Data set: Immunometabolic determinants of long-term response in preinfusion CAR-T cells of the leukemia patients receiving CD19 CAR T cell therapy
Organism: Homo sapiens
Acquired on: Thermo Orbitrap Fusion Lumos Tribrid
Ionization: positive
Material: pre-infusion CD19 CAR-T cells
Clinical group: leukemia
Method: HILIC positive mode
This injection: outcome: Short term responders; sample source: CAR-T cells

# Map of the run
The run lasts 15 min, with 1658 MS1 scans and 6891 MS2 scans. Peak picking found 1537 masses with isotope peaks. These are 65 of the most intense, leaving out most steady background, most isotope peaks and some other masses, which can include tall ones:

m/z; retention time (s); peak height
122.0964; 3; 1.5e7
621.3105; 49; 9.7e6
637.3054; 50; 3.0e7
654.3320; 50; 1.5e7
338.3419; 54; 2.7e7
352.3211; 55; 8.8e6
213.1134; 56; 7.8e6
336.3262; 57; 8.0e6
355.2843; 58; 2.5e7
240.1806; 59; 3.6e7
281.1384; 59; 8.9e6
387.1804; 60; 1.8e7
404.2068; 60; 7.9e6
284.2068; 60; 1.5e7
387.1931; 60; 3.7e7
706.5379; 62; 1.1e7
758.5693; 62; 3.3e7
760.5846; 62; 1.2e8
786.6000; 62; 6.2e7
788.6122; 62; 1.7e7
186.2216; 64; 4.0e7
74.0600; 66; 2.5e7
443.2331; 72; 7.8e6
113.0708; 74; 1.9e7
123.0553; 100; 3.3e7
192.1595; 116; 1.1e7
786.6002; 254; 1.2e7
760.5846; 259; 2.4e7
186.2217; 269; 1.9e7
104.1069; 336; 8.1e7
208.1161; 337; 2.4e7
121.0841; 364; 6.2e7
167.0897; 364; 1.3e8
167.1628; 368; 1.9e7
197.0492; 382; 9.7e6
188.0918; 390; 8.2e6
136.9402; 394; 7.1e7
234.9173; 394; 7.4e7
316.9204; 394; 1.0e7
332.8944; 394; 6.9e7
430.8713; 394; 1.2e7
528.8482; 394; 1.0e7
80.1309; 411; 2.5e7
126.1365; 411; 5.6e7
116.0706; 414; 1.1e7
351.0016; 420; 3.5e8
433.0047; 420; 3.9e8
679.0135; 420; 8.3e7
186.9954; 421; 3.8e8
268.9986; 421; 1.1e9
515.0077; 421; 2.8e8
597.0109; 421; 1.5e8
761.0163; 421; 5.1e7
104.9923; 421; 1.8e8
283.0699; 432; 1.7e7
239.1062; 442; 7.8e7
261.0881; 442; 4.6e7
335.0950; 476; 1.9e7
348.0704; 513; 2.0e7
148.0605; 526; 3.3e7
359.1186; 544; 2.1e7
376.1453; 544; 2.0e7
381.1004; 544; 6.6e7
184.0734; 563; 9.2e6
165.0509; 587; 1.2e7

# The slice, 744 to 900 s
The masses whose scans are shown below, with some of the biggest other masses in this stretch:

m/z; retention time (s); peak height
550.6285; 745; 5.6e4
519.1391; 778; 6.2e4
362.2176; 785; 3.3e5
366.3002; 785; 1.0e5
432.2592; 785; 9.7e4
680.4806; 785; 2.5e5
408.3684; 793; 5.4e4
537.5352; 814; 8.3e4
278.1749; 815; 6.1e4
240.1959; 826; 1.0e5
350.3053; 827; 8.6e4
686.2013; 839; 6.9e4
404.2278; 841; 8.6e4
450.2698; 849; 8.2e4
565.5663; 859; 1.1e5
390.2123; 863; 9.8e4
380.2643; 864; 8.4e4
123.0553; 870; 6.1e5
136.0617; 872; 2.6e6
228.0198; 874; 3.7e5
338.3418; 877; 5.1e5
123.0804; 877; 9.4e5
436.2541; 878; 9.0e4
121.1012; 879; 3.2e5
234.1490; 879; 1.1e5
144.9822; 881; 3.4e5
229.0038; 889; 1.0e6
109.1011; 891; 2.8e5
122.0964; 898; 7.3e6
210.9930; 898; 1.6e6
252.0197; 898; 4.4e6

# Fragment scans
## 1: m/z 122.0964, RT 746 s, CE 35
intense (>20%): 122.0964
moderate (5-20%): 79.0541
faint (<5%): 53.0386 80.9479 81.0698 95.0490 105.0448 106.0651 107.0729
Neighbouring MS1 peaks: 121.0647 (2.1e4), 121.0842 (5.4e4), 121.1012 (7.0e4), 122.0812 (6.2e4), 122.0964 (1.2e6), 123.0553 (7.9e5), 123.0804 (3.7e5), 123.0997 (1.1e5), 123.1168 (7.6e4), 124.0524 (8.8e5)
Ion C8H12N+, likely [M+H]+ of C8H11N; structure open.
Candidates for C8H11N [M+H]+, with the chance of each:
  0.41 2,4,6-Trimethylpyridine, Cc1cc(C)nc(C)c1
  0.06 2,3,6-trimethylpyridine, Cc1ccc(C)c(C)n1
  0.53 not listed
Annotated peaks:
  53.0386 = C4H5+
  79.0541 = C6H7+
  81.0698 = C6H9+
  106.0651 = C7H8N+
  107.0729 = C7H9N+•
  122.0964 = C8H12N+ precursor

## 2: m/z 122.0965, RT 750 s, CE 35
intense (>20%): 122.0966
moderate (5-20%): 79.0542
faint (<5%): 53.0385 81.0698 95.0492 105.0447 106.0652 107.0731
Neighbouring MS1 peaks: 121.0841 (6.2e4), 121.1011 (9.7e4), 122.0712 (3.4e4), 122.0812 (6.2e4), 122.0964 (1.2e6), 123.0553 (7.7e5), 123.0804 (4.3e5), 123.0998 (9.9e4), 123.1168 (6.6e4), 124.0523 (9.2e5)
The ion is C8H12N+.
Annotated peaks:
  53.0385 = C4H5+
  79.0542 = C6H7+
  81.0698 = C6H9+
  106.0652 = C7H8N+
  107.0731 = C7H9N+•
  122.0966 = C8H12N+ precursor

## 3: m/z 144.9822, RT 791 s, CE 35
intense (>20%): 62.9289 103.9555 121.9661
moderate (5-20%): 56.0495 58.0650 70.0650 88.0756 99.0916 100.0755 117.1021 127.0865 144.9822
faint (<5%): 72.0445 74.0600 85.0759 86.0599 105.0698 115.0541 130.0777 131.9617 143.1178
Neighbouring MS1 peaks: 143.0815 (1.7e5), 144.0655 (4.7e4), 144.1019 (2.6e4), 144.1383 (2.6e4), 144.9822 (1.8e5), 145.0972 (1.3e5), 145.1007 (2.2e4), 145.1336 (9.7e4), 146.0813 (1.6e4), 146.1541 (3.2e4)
No confident formula. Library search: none. The spectrum may be mixed.

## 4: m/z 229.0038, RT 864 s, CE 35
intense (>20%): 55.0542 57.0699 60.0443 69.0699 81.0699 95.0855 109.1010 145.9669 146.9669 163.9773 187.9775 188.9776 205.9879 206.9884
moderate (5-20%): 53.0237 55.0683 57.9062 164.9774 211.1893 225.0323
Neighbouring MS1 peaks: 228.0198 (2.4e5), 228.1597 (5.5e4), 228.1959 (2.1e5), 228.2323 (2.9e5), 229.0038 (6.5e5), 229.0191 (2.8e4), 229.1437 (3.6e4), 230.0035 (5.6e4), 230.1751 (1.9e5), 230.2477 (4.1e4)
Likely inorganic or metal-containing ion. A better scan would help confirm this.

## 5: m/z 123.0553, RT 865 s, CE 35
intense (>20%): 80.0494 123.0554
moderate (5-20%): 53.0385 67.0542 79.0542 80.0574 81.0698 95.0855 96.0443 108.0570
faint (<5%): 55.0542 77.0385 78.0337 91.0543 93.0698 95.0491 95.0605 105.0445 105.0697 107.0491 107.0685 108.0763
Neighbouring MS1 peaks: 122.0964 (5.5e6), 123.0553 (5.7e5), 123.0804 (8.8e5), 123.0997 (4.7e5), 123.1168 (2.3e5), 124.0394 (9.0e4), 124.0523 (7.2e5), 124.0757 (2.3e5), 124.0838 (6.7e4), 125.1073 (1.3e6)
Tentatively Nicotinamide, NC(=O)c1cccnc1 (C6H6N2O, [M+H]+). The spectrum may be mixed.
Candidates for C6H6N2O [M+H]+, with the chance of each:
  0.52 Nicotinamide, NC(=O)c1cccnc1
  0.48 not listed
Annotated peaks:
  53.0385 = C4H5+
  55.0542 = C4H7+
  67.0542 = C5H7+
  78.0337 = C5H4N+
  80.0494 = C5H6N+
  95.0605 = C5H7N2+
  96.0443 = C5H6NO+
  105.0445 = C6H5N2+
  123.0554 = C6H7N2O+ precursor

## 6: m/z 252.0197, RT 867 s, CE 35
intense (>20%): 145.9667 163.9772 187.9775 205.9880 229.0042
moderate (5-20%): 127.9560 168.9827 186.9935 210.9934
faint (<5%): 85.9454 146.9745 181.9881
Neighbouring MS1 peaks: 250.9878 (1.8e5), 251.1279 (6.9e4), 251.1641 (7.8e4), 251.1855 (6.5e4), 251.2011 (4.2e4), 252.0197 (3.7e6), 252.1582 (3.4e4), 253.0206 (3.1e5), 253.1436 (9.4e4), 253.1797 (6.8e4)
Likely inorganic or metal-containing ion.

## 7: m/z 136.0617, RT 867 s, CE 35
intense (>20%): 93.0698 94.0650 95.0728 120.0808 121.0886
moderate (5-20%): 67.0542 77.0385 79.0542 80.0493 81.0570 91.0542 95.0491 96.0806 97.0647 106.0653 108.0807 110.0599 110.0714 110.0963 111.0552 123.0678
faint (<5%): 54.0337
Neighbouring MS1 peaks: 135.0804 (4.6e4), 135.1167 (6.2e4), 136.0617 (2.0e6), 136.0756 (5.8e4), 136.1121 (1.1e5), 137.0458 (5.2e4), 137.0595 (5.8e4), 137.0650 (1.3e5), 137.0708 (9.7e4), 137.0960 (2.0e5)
The ion is C5H6N5+. A better scan would help confirm this. Much of the strong signal is not assigned to this ion.

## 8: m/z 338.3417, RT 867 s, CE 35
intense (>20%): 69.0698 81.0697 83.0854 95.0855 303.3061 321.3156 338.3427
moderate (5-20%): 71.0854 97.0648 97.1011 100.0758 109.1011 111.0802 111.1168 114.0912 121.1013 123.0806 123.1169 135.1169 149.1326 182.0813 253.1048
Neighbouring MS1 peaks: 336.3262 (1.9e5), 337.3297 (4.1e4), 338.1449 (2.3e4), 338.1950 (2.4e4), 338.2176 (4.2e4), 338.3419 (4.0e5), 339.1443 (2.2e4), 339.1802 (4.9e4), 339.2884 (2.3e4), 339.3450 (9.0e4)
Ion C22H44NO+, likely [M+H]+ of C22H43NO; structure open.
Annotated peaks:
  69.0698 = C5H9+
  71.0854 = C5H11+
  81.0697 = C6H9+
  83.0854 = C6H11+
  95.0855 = C7H11+
  97.0648 = C6H9O+
  97.1011 = C7H13+
  100.0758 = C5H10NO+
  109.1011 = C8H13+
  111.0802 = C7H11O+
  111.1168 = C8H15+
  114.0912 = C6H12NO+
  121.1013 = C9H13+
  123.0806 = C8H11O+
  123.1169 = C9H15+
  135.1169 = C10H15+
  149.1326 = C11H17+
  321.3156 = C22H41O+
  338.3427 = C22H44NO+ precursor

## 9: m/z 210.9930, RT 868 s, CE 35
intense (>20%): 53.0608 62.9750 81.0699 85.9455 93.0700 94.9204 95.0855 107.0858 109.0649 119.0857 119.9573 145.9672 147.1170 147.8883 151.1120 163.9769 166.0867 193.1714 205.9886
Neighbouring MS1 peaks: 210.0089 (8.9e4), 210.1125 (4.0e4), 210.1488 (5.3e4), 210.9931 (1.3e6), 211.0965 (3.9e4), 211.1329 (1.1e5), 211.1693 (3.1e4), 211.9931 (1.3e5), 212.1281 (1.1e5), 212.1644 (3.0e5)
Likely inorganic or metal-containing ion. A better scan would help confirm this.

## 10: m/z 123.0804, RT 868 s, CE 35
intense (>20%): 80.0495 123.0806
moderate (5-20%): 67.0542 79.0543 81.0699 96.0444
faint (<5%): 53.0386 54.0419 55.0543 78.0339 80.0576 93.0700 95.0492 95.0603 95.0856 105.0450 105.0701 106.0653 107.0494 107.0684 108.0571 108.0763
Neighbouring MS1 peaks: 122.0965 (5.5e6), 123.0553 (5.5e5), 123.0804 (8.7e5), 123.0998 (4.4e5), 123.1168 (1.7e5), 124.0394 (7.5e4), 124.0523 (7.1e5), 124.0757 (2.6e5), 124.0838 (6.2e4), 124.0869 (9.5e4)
Ion C8H11O+, likely [M+H]+ of C8H10O; structure open. The spectrum may be mixed.

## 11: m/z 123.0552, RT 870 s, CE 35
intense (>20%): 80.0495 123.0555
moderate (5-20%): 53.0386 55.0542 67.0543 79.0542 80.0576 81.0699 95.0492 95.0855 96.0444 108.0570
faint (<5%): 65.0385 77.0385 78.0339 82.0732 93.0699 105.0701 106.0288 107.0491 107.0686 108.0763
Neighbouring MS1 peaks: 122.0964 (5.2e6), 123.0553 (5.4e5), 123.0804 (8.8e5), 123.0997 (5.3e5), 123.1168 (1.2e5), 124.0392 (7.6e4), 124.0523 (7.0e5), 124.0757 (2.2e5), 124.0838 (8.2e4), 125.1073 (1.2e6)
Tentatively Nicotinamide, NC(=O)c1cccnc1 (C6H6N2O, [M+H]+). The spectrum may be mixed.
Candidates for C6H6N2O [M+H]+, with the chance of each:
  0.51 Nicotinamide, NC(=O)c1cccnc1
  0.49 not listed
Annotated peaks:
  53.0386 = C4H5+
  55.0542 = C4H7+
  65.0385 = C5H5+
  67.0543 = C5H7+
  78.0339 = C5H4N+
  80.0495 = C5H6N+
  96.0444 = C5H6NO+
  106.0288 = C6H4NO+
  123.0555 = C6H7N2O+ precursor

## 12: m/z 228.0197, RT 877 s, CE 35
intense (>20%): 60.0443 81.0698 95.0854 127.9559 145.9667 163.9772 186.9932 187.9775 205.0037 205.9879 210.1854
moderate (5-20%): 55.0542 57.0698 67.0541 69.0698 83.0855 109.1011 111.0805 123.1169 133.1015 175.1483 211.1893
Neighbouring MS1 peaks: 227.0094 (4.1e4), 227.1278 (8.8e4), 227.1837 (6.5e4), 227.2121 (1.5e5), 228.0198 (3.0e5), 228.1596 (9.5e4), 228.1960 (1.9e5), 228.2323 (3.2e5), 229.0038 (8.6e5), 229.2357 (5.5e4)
No confident formula. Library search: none. The spectrum may be mixed.

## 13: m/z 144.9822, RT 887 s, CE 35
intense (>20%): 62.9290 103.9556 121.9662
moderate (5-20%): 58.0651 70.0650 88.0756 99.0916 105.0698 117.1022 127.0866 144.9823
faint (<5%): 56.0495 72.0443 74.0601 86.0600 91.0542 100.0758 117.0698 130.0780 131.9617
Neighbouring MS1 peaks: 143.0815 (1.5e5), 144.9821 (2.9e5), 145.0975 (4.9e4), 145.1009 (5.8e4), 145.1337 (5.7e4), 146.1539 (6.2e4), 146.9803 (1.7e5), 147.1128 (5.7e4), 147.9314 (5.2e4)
No confident formula. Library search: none.

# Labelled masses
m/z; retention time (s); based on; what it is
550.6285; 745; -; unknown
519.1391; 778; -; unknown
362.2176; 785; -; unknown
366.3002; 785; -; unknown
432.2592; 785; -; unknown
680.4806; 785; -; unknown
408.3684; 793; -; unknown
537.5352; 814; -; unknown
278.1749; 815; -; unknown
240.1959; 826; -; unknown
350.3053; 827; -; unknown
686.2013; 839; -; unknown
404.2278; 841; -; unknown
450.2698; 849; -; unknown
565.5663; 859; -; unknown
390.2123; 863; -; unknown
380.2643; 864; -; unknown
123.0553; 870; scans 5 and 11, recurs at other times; tentatively Nicotinamide, C6H6N2O [M+H]+ (the spectrum may be mixed) (perhaps background, or a peak's tail)
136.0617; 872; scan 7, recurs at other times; probably C5H6N5+ (the spectrum may be mixed) (perhaps background, or a peak's tail)
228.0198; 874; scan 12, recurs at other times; unknown (perhaps background, or a peak's tail)
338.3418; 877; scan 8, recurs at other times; probably C22H43NO [M+H]+ (perhaps background, or a peak's tail)
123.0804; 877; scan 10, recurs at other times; probably C8H10O [M+H]+ (the spectrum may be mixed) (perhaps background, or a peak's tail)
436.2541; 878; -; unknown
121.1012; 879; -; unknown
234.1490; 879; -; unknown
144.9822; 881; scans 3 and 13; unknown
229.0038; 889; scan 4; probably an inorganic or metal-containing ion
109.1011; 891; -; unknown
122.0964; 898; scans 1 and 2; probably C8H11N [M+H]+
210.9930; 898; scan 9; probably an inorganic or metal-containing ion
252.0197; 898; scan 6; probably an inorganic or metal-containing ion